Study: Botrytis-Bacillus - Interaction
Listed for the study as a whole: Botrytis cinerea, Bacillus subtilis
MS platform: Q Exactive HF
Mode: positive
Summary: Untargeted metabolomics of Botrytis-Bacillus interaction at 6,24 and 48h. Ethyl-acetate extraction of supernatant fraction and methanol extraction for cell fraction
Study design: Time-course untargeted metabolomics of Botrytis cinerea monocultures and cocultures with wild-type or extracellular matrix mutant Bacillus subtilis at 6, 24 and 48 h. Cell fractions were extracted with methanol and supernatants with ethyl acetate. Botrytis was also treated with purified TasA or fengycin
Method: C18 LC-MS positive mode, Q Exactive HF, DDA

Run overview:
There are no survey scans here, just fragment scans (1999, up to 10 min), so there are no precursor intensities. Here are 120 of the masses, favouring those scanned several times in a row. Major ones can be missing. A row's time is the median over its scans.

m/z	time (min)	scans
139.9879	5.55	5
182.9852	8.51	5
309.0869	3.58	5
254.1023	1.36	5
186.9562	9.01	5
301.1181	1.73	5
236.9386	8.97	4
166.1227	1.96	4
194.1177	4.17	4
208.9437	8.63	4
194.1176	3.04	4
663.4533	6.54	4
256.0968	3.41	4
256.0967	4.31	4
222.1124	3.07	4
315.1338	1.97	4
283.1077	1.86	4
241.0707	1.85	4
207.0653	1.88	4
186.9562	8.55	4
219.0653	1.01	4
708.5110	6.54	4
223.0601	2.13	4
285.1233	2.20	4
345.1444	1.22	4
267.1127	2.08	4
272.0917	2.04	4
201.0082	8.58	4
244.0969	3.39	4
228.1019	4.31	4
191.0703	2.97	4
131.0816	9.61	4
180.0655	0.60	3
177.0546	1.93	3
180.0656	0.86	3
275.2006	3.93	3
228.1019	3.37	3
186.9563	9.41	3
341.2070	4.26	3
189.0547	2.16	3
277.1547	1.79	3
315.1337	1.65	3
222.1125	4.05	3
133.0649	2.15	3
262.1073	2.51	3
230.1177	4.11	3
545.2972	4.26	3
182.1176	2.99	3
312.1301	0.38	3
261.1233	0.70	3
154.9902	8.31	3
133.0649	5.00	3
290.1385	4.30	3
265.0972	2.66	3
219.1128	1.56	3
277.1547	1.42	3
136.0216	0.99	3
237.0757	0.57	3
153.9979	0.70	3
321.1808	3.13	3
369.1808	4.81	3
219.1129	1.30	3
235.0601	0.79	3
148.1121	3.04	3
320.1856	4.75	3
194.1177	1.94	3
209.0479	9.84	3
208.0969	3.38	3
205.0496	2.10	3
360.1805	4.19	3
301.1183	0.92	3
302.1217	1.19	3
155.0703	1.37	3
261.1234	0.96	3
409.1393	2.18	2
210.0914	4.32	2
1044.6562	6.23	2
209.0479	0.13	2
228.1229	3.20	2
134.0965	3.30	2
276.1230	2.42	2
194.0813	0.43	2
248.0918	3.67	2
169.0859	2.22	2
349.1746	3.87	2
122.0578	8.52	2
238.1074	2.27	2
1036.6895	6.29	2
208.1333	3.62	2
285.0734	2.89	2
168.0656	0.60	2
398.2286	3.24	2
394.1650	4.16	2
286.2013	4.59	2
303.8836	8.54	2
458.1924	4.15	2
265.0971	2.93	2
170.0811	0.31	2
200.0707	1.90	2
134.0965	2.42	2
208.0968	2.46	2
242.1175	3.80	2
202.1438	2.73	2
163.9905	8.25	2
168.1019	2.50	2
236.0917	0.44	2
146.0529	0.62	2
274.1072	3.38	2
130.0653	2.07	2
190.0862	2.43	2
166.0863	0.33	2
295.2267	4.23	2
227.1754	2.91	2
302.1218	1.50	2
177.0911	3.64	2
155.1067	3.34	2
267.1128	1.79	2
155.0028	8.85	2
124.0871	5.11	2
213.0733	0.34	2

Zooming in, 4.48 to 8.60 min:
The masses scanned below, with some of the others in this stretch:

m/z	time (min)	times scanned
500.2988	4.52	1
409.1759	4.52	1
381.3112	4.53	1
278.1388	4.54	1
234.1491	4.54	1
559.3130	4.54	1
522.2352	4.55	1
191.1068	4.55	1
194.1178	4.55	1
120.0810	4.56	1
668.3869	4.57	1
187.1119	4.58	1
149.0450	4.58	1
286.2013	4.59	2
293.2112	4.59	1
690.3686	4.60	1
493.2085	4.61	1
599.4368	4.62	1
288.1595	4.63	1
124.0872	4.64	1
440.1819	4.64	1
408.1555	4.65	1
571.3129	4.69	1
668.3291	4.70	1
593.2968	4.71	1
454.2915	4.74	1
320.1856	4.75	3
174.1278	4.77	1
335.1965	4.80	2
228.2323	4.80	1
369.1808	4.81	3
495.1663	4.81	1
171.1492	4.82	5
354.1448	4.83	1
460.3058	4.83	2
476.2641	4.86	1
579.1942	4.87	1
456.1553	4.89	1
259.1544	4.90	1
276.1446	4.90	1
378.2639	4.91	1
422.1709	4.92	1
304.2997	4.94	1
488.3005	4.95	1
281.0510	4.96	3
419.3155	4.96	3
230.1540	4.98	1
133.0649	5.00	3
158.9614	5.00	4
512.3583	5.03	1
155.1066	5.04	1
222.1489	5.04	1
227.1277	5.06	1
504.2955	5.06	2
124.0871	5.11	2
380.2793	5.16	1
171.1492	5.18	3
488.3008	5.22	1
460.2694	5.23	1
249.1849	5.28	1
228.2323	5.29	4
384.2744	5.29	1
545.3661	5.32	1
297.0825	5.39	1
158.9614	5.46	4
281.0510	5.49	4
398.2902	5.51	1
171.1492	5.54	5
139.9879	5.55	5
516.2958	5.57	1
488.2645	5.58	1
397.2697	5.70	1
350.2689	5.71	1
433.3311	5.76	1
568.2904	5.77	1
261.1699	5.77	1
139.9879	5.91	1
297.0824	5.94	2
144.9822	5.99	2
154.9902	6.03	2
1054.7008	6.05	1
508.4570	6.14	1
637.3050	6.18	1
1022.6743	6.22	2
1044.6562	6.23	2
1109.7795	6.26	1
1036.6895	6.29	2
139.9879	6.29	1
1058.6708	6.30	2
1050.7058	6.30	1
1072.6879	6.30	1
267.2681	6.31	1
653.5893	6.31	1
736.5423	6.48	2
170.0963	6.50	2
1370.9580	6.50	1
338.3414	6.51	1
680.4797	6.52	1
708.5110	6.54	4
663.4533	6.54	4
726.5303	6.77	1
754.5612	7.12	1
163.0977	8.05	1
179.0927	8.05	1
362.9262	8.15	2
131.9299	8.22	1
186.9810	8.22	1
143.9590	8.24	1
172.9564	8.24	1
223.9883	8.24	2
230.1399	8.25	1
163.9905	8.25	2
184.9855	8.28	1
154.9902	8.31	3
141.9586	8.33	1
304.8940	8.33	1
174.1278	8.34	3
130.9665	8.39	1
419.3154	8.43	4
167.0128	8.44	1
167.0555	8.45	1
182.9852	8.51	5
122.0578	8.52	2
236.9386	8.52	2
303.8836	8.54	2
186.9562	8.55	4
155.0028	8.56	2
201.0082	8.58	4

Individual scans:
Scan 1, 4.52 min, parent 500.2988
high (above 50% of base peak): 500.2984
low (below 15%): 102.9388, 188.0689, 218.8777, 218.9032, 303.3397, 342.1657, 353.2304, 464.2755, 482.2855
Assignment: Composition C27H43NNaO6+; not identified further. A better scan would help confirm this.

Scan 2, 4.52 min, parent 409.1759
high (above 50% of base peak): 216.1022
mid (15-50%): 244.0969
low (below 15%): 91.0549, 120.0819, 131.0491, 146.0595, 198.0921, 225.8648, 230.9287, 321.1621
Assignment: Ion C23H25N2O5+, likely [M+H]+ of C23H24N2O5; structure open. (p = 0.76). Likely class: Carboxylic acids and derivatives.
Peak formulas, by exact mass:
244.0969 C14H14NO3+
216.1022 C13H14NO2+
198.0921 C13H12NO+
146.0595 C9H8NO+
131.0491 C9H7O+
120.0819 C8H10N+
91.0549 C7H7+

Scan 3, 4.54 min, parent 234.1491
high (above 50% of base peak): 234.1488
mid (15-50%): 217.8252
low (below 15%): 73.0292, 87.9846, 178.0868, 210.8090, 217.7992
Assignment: Ion formula probably C14H20NO2+.

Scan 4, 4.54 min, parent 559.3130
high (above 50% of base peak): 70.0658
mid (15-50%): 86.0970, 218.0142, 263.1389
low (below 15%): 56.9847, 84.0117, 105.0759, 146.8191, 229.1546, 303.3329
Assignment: Ion formula probably C29H43N4O7+. (p = 0.67).
Peak formulas, by exact mass:
263.1389 C14H19N2O3+
229.1546 C11H21N2O3+
86.0970 C5H12N+
70.0658 C4H8N+

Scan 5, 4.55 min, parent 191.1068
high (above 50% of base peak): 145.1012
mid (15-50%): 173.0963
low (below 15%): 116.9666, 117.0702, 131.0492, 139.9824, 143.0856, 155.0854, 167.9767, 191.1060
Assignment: Likely Butylphthalide, CCCCC1OC(=O)c2ccccc21 (C12H14O2, [M+H]+). (p = 0.74). Likely class: Benzofurans.
Peak formulas, by exact mass:
191.1060 C12H15O2+ (precursor)
173.0963 C12H13O+ (H2O lost)
155.0854 C12H11+ (2 H2O lost)
145.1012 C11H13+ (CH2O2 lost)
131.0492 C9H7O+ (C3H8O lost)
117.0702 C9H9+ (C3H6O2 lost)
Chance of each structure for C12H14O2 [M+H]+:
Butylphthalide, CCCCC1OC(=O)c2ccccc21 (74%)
none of these (26%)

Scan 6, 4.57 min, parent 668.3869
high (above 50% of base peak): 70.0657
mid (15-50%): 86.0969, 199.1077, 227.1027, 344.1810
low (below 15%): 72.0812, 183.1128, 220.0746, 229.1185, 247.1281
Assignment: Ion formula probably C32H54N5O10+. (p = 0.66).
Peak formulas, by exact mass:
229.1185 C10H17N2O4+
227.1027 C10H15N2O4+
199.1077 C9H15N2O3+
183.1128 C9H15N2O2+
86.0969 C5H12N+
70.0657 C4H8N+

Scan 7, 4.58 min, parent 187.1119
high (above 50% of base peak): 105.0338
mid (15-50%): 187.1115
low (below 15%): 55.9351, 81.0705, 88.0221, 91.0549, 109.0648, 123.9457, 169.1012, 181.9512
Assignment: Composition C13H15O+; not identified further. A better scan would help confirm this. (p = 0.97).
Peak formulas, by exact mass:
187.1115 C13H15O+ (precursor)
169.1012 C13H13+ (H2O lost)
109.0648 C7H9O+ (C6H6 lost)
105.0338 C7H5O+ (C6H10 lost)
91.0549 C7H7+ (C6H8O lost)
81.0705 C6H9+

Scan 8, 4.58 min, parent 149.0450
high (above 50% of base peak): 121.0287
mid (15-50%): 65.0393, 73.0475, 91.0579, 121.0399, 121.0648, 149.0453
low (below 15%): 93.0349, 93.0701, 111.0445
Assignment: Low-mass fragments fit 111.0445 C6H7O2+. No confident formula. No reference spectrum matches.

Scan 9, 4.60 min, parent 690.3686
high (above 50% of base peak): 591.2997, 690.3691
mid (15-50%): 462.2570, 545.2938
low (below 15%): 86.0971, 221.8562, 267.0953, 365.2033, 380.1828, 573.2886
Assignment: Ion C32H53N5NaO10+, likely [M+Na]+ of C32H53N5O10; structure open. (p = 0.86). Likely class: Carboxylic acids and derivatives.
Peak formulas, by exact mass:
690.3691 C32H53N5NaO10+ (precursor)
591.2997 C27H44N4NaO9+ (C5H9NO lost)
380.1828 C18H26N3O6+
365.2033 C14H29N4O7+
267.0953 C10H16N2NaO5+
86.0971 C5H12N+

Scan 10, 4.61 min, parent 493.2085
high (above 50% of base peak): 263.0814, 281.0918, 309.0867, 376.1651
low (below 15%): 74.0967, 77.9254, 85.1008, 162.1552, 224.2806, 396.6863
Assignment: Ion C26H29N4O6+, likely [M+H]+ of C26H28N4O6; structure open. (p = 0.97).
Peak formulas, by exact mass:
309.0867 C17H13N2O4+
281.0918 C16H13N2O3+
263.0814 C16H11N2O2+

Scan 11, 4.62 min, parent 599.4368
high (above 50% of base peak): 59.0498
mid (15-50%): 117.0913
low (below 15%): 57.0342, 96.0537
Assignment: [M+H]+ of C30H62O11; probably PPG (10), CC(O)COC(C)COC(C)COC(C)COC(C)COC(C)COC(C)COC(C)COC(C)COC(C)CO or a near isomer. (p = 0.84). Likely class: Organooxygen compounds.
Peak formulas, by exact mass:
117.0913 C6H13O2+
59.0498 C3H7O+
57.0342 C3H5O+
Chance of each structure for C30H62O11 [M+H]+:
PPG (10), CC(O)COC(C)COC(C)COC(C)COC(C)COC(C)COC(C)COC(C)COC(C)COC(C)CO (45%)
CC(O)COC(C)COC(C)COC(C)COC(C)COCC(C)OCC(C)OCC(C)OCC(C)OCC(C)O (11%)
none of these (44%)

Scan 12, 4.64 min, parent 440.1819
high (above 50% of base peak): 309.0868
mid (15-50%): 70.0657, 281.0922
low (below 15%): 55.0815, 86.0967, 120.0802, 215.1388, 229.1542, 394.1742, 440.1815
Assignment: Ion formula probably C23H26N3O6+. (p = 0.66).
Peak formulas, by exact mass:
440.1815 C23H26N3O6+ (precursor)
309.0868 C17H13N2O4+
281.0922 C16H13N2O3+
215.1388 C10H19N2O3+
70.0657 C4H8N+

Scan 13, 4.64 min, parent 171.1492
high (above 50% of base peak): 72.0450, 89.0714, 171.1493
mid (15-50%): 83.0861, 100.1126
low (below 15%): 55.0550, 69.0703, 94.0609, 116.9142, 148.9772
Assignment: Ion C9H19N2O+, likely [M+H]+ of C9H18N2O; structure open. (p = 0.90).
Peak formulas, by exact mass:
171.1493 C9H19N2O+ (precursor)
100.1126 C6H14N+ (C3H5NO lost)
89.0714 C3H9N2O+ (C6H10 lost)
83.0861 C6H11+ (C3H8N2O lost)
72.0450 C3H6NO+ (C6H13N lost)
55.0550 C4H7+
Chance of each structure for C9H18N2O [M+H]+:
3-Cyclohexyl-1,1-dimethylurea, CN(C)C(=O)NC1CCCCC1 (28%)
none of these (72%)

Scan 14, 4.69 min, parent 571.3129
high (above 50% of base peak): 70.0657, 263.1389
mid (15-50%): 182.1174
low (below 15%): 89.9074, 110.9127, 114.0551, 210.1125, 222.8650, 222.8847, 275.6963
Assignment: Low-mass fragments fit 114.0551 C5H8NO2+, 70.0657 C4H8N+. Commonly read as 70.0657 (proline immonium), though other structures fit. Candidate ion formulas, none certain: C30H43N4O7+ 0.17. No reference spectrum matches.

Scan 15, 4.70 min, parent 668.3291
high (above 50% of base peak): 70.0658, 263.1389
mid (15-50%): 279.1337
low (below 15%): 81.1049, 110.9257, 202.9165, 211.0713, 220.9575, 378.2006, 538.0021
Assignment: Ion C34H46N5O9+, likely [M+H]+ of C34H45N5O9; structure open. (p = 0.75).
Peak formulas, by exact mass:
279.1337 C14H19N2O4+
263.1389 C14H19N2O3+
211.0713 C9H11N2O4+
70.0658 C4H8N+

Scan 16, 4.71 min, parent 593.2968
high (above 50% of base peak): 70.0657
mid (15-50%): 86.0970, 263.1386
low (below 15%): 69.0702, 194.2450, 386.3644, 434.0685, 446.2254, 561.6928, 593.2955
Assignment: Low-mass fragments fit 86.0970 C5H12N+, 70.0657 C4H8N+. Commonly read as 86.0970 (leucine or isoleucine immonium), 70.0657 (proline immonium), though other structures fit. No confident formula. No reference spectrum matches.

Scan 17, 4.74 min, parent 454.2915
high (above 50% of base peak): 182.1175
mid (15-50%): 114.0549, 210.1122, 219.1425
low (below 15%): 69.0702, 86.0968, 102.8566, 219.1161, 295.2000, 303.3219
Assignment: Low-mass fragments fit 114.0549 C5H8NO2+, 86.0968 C5H12N+, 69.0702 C5H9+. No confident formula. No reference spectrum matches.

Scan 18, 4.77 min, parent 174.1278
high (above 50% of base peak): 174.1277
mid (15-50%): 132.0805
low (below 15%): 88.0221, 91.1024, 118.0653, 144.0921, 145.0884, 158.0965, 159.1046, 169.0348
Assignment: Tentatively 2,2,4-Trimethyl-1,2-dihydroquinoline, CC1=CC(C)(C)Nc2ccccc21 (C12H15N, [M+H]+). (p = 0.66). Likely class: Quinolines and derivatives.
Peak formulas, by exact mass:
174.1277 C12H16N+ (precursor)
159.1046 C11H13N+•
158.0965 C11H12N+ (CH4 lost)
145.0884 C10H11N+•
132.0805 C9H10N+ (C3H6 lost)
118.0653 C8H8N+ (C4H8 lost)
Chance of each structure for C12H15N [M+H]+:
2,2,4-Trimethyl-1,2-dihydroquinoline, CC1=CC(C)(C)Nc2ccccc21 (66%)
none of these (34%)

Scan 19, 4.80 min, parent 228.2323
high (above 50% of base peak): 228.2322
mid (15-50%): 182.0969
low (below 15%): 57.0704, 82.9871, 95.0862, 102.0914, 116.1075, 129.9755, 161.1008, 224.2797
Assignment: Ion C14H30NO+, likely [M+H]+ of C14H29NO; structure open.

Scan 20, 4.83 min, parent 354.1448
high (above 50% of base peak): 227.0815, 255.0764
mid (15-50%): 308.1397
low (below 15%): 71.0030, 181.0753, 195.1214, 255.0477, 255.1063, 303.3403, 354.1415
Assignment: Likely CC(=O)c1nc(C(=O)NC(C(=O)O)C(C)C)cc2c1[nH]c1ccccc12 (C19H19N3O4, [M+H]+). (p = 0.72). Likely class: Harmala alkaloids.
Peak formulas, by exact mass:
354.1415 C19H20N3O4+ (precursor)
308.1397 C18H18N3O2+ (CH2O2 lost)
255.0764 C14H11N2O3+ (C5H9NO lost)
227.0815 C13H11N2O2+
Chance of each structure for C19H19N3O4 [M+H]+:
CC(=O)c1nc(C(=O)NC(C(=O)O)C(C)C)cc2c1[nH]c1ccccc12 (72%)
none of these (28%)

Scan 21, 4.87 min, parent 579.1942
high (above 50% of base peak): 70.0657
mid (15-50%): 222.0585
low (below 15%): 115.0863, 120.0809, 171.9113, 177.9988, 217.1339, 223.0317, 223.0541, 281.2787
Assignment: Ion C26H35N4O7S2+, likely [M+H]+ of C26H34N4O7S2; structure open. (p = 0.73).
Peak formulas, by exact mass:
222.0585 C11H12NO2S+
217.1339 C13H17N2O+
120.0809 C8H10N+
115.0863 C5H11N2O+
70.0657 C4H8N+

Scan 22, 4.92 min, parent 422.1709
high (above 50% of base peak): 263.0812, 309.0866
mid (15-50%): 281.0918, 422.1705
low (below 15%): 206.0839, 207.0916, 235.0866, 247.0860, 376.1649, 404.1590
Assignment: Ion C23H24N3O5+, likely [M+H]+ of C23H23N3O5; structure open. (p = 0.89).
Peak formulas, by exact mass:
422.1705 C23H24N3O5+ (precursor)
309.0866 C17H13N2O4+
281.0918 C16H13N2O3+
263.0812 C16H11N2O2+
Chance of each structure for C23H23N3O5 [M+H]+:
CC(C)CC(NC(=O)c1cc2c([nH]c3ccccc32)c(-c2ccc(CO)o2)n1)C(=O)O (in silico) (11%)
CCC(C)C(NC(=O)c1cc2c([nH]c3ccccc32)c(-c2ccc(CO)o2)n1)C(=O)O (in silico) (8%)
none of these (81%)

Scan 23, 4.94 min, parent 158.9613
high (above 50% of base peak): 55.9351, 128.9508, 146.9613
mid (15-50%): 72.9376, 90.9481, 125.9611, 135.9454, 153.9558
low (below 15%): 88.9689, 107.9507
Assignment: Likely salt cluster ion. (p = 0.80)

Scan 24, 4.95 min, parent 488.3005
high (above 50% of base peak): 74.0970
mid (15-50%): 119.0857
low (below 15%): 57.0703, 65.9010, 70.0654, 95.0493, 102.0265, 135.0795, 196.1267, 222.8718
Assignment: Candidate ion formulas, none certain: C28H42NO6+ 0.67. Under C28H42NO6+: fragment formulas: 119.0857 C9H11+, 95.0493 C6H7O+, 57.0703 C4H9+. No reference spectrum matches.

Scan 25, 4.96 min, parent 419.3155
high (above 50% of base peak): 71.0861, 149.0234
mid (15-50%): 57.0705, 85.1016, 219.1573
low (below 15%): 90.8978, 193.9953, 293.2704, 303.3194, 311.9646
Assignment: Ion C26H43O4+, likely [M+H]+ of C26H42O4; structure open. (p = 0.96). Likely class: Benzene and substituted derivatives.
Peak formulas, by exact mass:
149.0234 C8H5O3+
85.1016 C6H13+
71.0861 C5H11+
57.0705 C4H9+

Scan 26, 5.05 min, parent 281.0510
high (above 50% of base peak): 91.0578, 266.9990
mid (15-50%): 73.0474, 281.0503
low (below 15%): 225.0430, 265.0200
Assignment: Likely siloxane background ion. (p = 0.95)

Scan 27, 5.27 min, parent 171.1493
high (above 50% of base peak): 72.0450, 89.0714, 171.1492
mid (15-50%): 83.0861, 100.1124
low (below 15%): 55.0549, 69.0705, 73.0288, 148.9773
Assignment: Ion C9H19N2O+, likely [M+H]+ of C9H18N2O; structure open. (p = 0.90).
Peak formulas, by exact mass:
171.1492 C9H19N2O+ (precursor)
100.1124 C6H14N+ (C3H5NO lost)
89.0714 C3H9N2O+ (C6H10 lost)
83.0861 C6H11+ (C3H8N2O lost)
72.0450 C3H6NO+ (C6H13N lost)
55.0549 C4H7+
Chance of each structure for C9H18N2O [M+H]+:
3-Cyclohexyl-1,1-dimethylurea, CN(C)C(=O)NC1CCCCC1 (28%)
none of these (72%)

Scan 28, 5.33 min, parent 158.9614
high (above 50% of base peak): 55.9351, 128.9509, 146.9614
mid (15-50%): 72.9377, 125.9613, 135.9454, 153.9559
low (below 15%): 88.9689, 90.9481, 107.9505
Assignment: Likely salt cluster ion. (p = 0.80)

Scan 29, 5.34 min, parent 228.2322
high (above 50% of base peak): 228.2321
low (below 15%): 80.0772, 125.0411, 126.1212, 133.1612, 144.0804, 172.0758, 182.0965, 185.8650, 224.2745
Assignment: Ion formula probably C14H30NO+. A better scan would help confirm this.

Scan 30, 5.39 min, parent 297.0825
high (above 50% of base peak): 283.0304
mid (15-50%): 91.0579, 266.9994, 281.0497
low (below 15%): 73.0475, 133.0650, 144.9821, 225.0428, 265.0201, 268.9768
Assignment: Reads as iron adduct ion (FeC10H25O4S+). (p = 0.68)

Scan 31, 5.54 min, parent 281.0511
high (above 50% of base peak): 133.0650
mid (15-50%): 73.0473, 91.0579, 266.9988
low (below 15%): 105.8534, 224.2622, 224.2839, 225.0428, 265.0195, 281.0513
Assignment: Likely siloxane background ion. (p = 0.95)

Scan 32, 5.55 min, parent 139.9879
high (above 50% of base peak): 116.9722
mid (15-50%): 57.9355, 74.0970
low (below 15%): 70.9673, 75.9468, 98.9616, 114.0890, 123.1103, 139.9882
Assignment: Likely inorganic or metal-containing ion. A better scan would help confirm this. (p = 0.78)

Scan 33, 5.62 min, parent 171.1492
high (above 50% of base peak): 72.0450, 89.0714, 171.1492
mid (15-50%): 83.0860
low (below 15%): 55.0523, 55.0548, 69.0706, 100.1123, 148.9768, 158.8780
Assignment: Ion C9H19N2O+, likely [M+H]+ of C9H18N2O; structure open. (p = 0.89).
Peak formulas, by exact mass:
171.1492 C9H19N2O+ (precursor)
100.1123 C6H14N+ (C3H5NO lost)
89.0714 C3H9N2O+ (C6H10 lost)
83.0860 C6H11+ (C3H8N2O lost)
72.0450 C3H6NO+ (C6H13N lost)
55.0548 C4H7+
Chance of each structure for C9H18N2O [M+H]+:
3-Cyclohexyl-1,1-dimethylurea, CN(C)C(=O)NC1CCCCC1 (28%)
none of these (72%)

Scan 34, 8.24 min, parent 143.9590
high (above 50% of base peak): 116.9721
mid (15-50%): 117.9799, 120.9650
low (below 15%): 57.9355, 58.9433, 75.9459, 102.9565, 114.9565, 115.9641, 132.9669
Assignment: Likely inorganic or metal-containing ion. (p = 0.80)

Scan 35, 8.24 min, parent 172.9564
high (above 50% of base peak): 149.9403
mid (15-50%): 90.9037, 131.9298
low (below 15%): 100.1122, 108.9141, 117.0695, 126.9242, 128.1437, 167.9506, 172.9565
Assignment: Likely inorganic or metal-containing ion. (p = 0.80)

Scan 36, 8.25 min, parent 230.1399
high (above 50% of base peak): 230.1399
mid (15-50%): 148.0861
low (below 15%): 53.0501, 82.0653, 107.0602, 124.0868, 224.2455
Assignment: Composition C12H16N5+; not identified further. A better scan would help confirm this.

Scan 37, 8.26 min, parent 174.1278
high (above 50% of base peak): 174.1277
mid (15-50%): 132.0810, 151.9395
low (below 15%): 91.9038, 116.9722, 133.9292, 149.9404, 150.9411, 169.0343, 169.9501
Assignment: Composition C12H16N+; not identified further. A better scan would help confirm this.

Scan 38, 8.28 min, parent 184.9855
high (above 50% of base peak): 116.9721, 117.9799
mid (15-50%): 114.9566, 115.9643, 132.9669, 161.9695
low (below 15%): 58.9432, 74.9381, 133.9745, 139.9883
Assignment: Likely inorganic or metal-containing ion. (p = 0.80)

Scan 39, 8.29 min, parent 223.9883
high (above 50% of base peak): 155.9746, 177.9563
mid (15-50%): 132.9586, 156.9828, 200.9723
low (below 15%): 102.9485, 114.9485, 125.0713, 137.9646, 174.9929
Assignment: Likely inorganic or metal-containing ion. (p = 0.80)

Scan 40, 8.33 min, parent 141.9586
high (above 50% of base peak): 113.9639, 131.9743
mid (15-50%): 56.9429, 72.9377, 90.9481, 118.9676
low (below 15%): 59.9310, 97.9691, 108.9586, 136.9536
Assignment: Likely inorganic or metal-containing ion. (p = 0.80)

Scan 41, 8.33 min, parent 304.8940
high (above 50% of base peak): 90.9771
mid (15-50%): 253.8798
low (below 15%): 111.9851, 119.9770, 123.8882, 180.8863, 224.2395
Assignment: Likely inorganic or metal-containing ion. A better scan would help confirm this. (p = 0.78)

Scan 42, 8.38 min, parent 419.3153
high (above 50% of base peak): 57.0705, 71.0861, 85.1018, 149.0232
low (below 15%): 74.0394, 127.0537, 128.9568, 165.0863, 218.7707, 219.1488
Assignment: Ion C26H43O4+, likely [M+H]+ of C26H42O4; structure open. (p = 0.97). Likely class: Benzene and substituted derivatives.
Peak formulas, by exact mass:
149.0232 C8H5O3+
85.1018 C6H13+
71.0861 C5H11+
57.0705 C4H9+

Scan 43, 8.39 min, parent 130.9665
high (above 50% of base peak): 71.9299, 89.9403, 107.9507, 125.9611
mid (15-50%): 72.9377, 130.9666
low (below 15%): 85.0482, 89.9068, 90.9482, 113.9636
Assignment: Likely inorganic or metal-containing ion. (p = 0.80)

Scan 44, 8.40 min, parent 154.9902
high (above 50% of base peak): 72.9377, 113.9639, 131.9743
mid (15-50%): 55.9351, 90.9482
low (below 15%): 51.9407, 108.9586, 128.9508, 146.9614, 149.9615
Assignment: Likely inorganic or metal-containing ion. (p = 0.80)

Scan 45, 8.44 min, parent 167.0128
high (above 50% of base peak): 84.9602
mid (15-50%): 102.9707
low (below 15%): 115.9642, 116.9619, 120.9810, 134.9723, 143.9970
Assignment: Likely inorganic or metal-containing ion. (p = 0.80)

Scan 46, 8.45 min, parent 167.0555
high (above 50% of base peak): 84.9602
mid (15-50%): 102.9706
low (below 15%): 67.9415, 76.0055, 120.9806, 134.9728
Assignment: Likely inorganic or metal-containing ion. (p = 0.80)

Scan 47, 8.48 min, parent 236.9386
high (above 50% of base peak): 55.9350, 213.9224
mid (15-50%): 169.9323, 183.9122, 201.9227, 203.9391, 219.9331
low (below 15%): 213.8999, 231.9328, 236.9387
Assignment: Likely inorganic or metal-containing ion. (p = 0.80)

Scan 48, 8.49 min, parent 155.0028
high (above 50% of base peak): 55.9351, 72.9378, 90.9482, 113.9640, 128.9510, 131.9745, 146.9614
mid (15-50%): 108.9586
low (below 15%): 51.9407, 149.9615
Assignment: Likely inorganic or metal-containing ion. (p = 0.80)

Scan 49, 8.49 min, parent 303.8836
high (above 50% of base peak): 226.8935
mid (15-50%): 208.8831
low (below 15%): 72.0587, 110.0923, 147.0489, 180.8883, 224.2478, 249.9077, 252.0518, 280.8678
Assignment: Likely inorganic or metal-containing ion. (p = 0.80)

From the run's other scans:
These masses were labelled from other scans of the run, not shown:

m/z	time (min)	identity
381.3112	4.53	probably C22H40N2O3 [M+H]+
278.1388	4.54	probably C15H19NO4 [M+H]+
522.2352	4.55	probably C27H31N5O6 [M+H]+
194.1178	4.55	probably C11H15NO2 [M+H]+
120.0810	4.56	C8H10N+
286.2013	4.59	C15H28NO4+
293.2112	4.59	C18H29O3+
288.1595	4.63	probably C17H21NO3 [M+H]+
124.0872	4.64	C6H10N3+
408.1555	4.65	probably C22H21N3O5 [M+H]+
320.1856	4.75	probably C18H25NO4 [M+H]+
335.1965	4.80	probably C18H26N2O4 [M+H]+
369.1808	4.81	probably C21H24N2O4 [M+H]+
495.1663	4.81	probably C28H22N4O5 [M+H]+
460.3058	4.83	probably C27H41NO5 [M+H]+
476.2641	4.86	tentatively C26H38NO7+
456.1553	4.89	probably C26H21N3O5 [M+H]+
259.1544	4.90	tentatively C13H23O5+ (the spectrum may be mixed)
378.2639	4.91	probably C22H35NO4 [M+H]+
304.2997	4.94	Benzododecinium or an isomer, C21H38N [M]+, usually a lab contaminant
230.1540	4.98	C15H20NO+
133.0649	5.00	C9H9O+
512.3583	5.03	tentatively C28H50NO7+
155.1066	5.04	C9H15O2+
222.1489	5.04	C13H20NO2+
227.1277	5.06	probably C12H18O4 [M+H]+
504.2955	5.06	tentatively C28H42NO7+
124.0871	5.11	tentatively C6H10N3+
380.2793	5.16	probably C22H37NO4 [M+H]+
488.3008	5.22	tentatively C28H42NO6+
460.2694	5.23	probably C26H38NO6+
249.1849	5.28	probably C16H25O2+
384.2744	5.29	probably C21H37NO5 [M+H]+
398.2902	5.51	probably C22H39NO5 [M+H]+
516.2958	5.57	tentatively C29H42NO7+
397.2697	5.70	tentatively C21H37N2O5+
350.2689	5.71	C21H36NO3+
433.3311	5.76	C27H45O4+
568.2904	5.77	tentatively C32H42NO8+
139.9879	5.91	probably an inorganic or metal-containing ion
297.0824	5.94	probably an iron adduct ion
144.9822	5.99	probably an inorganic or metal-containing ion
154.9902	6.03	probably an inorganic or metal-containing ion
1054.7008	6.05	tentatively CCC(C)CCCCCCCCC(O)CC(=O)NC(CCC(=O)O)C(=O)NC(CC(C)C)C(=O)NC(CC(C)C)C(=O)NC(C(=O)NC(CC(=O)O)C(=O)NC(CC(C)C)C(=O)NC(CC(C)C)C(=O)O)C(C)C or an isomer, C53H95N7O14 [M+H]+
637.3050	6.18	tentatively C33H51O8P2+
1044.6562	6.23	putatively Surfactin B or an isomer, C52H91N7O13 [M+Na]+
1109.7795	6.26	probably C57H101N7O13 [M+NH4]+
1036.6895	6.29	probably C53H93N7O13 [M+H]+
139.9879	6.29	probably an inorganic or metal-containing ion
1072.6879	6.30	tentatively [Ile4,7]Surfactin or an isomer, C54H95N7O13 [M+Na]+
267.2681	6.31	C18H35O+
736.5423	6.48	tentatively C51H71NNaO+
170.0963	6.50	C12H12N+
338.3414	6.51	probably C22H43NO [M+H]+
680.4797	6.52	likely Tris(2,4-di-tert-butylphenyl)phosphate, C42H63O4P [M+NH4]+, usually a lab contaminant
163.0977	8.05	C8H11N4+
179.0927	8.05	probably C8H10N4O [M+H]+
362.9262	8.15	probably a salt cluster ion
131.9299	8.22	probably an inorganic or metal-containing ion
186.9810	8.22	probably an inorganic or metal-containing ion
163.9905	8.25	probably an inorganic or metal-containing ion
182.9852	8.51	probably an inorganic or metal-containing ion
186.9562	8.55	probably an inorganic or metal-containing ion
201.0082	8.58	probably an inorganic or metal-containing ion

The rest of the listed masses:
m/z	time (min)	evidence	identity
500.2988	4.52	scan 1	probably C27H43NNaO6+
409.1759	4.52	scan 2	probably C23H24N2O5 [M+H]+
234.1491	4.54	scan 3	tentatively C14H20NO2+
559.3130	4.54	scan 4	tentatively C29H43N4O7+
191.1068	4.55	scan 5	likely Butylphthalide, C12H14O2 [M+H]+
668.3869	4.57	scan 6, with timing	probably [M+H]+ of the molecule that gives 690.3686 (C32H53N5O10)
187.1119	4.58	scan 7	probably C13H15O+
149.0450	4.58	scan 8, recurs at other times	unknown (perhaps background, or a peak's tail)
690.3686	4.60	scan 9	probably C32H53N5O10 [M+Na]+
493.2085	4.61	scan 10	probably C26H28N4O6 [M+H]+
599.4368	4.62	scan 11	likely PPG (10) or an isomer, C30H62O11 [M+H]+, usually a lab contaminant
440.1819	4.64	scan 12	tentatively C23H26N3O6+
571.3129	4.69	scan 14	unknown
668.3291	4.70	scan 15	probably C34H45N5O9 [M+H]+
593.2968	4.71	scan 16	unknown
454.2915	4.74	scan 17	unknown
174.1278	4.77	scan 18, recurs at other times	tentatively 2,2,4-Trimethyl-1,2-dihydroquinoline, C12H15N [M+H]+, usually a lab contaminant (perhaps background, or a peak's tail)
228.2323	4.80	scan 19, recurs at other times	probably C14H29NO [M+H]+ (perhaps background, or a peak's tail)
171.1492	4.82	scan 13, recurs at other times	probably C9H18N2O [M+H]+ (perhaps background, or a peak's tail)
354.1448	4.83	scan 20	likely CC(=O)c1nc(C(=O)NC(C(=O)O)C(C)C)cc2c1[nH]c1ccccc12, C19H19N3O4 [M+H]+
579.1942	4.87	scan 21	probably C26H34N4O7S2 [M+H]+
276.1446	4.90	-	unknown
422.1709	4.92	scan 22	probably C23H23N3O5 [M+H]+
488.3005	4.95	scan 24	unknown
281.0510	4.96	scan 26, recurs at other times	probably a siloxane background ion (perhaps background, or a peak's tail)
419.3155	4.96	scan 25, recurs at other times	probably C26H42O4 [M+H]+ (perhaps background, or a peak's tail)
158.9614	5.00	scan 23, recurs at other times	probably a salt cluster ion (perhaps background, or a peak's tail)
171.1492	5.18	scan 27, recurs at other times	probably C9H18N2O [M+H]+ (perhaps background, or a peak's tail)
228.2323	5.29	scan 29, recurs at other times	tentatively C14H30NO+ (perhaps background, or a peak's tail)
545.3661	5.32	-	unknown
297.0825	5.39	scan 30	probably an iron adduct ion
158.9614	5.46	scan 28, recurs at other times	probably a salt cluster ion (perhaps background, or a peak's tail)
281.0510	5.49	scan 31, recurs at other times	probably a siloxane background ion (perhaps background, or a peak's tail)
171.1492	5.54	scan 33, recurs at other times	probably C9H18N2O [M+H]+ (perhaps background, or a peak's tail)
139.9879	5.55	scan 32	probably an inorganic or metal-containing ion
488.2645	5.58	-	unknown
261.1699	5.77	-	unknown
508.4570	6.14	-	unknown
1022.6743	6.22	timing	probably [M+H]+ of the molecule that gives 1044.6562 (putatively Surfactin B or an isomer)
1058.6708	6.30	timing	probably [M+Na]+ of the molecule that gives 1036.6895 (C53H93N7O13)
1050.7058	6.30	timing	probably [M+H]+ of the molecule that gives 1072.6879 (tentatively [Ile4,7]Surfactin or an isomer)
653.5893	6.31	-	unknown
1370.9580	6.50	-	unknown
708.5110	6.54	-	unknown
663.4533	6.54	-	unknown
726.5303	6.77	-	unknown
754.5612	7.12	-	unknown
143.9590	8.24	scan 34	probably an inorganic or metal-containing ion
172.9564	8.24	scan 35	probably an inorganic or metal-containing ion
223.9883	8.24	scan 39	probably an inorganic or metal-containing ion
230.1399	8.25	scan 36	probably C12H16N5+
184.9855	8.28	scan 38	probably an inorganic or metal-containing ion
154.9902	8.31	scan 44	probably an inorganic or metal-containing ion
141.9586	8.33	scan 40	probably an inorganic or metal-containing ion
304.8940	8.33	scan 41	probably an inorganic or metal-containing ion
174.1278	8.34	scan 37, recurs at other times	probably C12H16N+ (perhaps background, or a peak's tail)
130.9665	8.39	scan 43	probably an inorganic or metal-containing ion
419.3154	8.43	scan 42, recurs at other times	probably C26H42O4 [M+H]+ (perhaps background, or a peak's tail)
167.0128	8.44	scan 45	probably an inorganic or metal-containing ion
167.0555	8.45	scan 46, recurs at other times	probably an inorganic or metal-containing ion (perhaps background, or a peak's tail)
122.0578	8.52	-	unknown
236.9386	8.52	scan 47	probably an inorganic or metal-containing ion
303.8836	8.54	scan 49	probably an inorganic or metal-containing ion
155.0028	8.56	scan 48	probably an inorganic or metal-containing ion

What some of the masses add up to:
- At 4.60 min, 2 masses probably come from one molecule, C32H53N5O10: 690.3686 [M+Na]+ and 668.3869 [M+H]+.
- At 6.23 min, 2 masses probably come from one molecule, putatively Surfactin B or an isomer (C52H91N7O13): 1044.6562 [M+Na]+ and 1022.6743 [M+H]+.
- At 6.29 min, 2 masses probably come from one molecule, C53H93N7O13: 1036.6895 [M+H]+ and 1058.6708 [M+Na]+.
- At 6.30 min, 2 masses probably come from one molecule, tentatively [Ile4,7]Surfactin or an isomer (C54H95N7O13): 1072.6879 [M+Na]+ and 1050.7058 [M+H]+.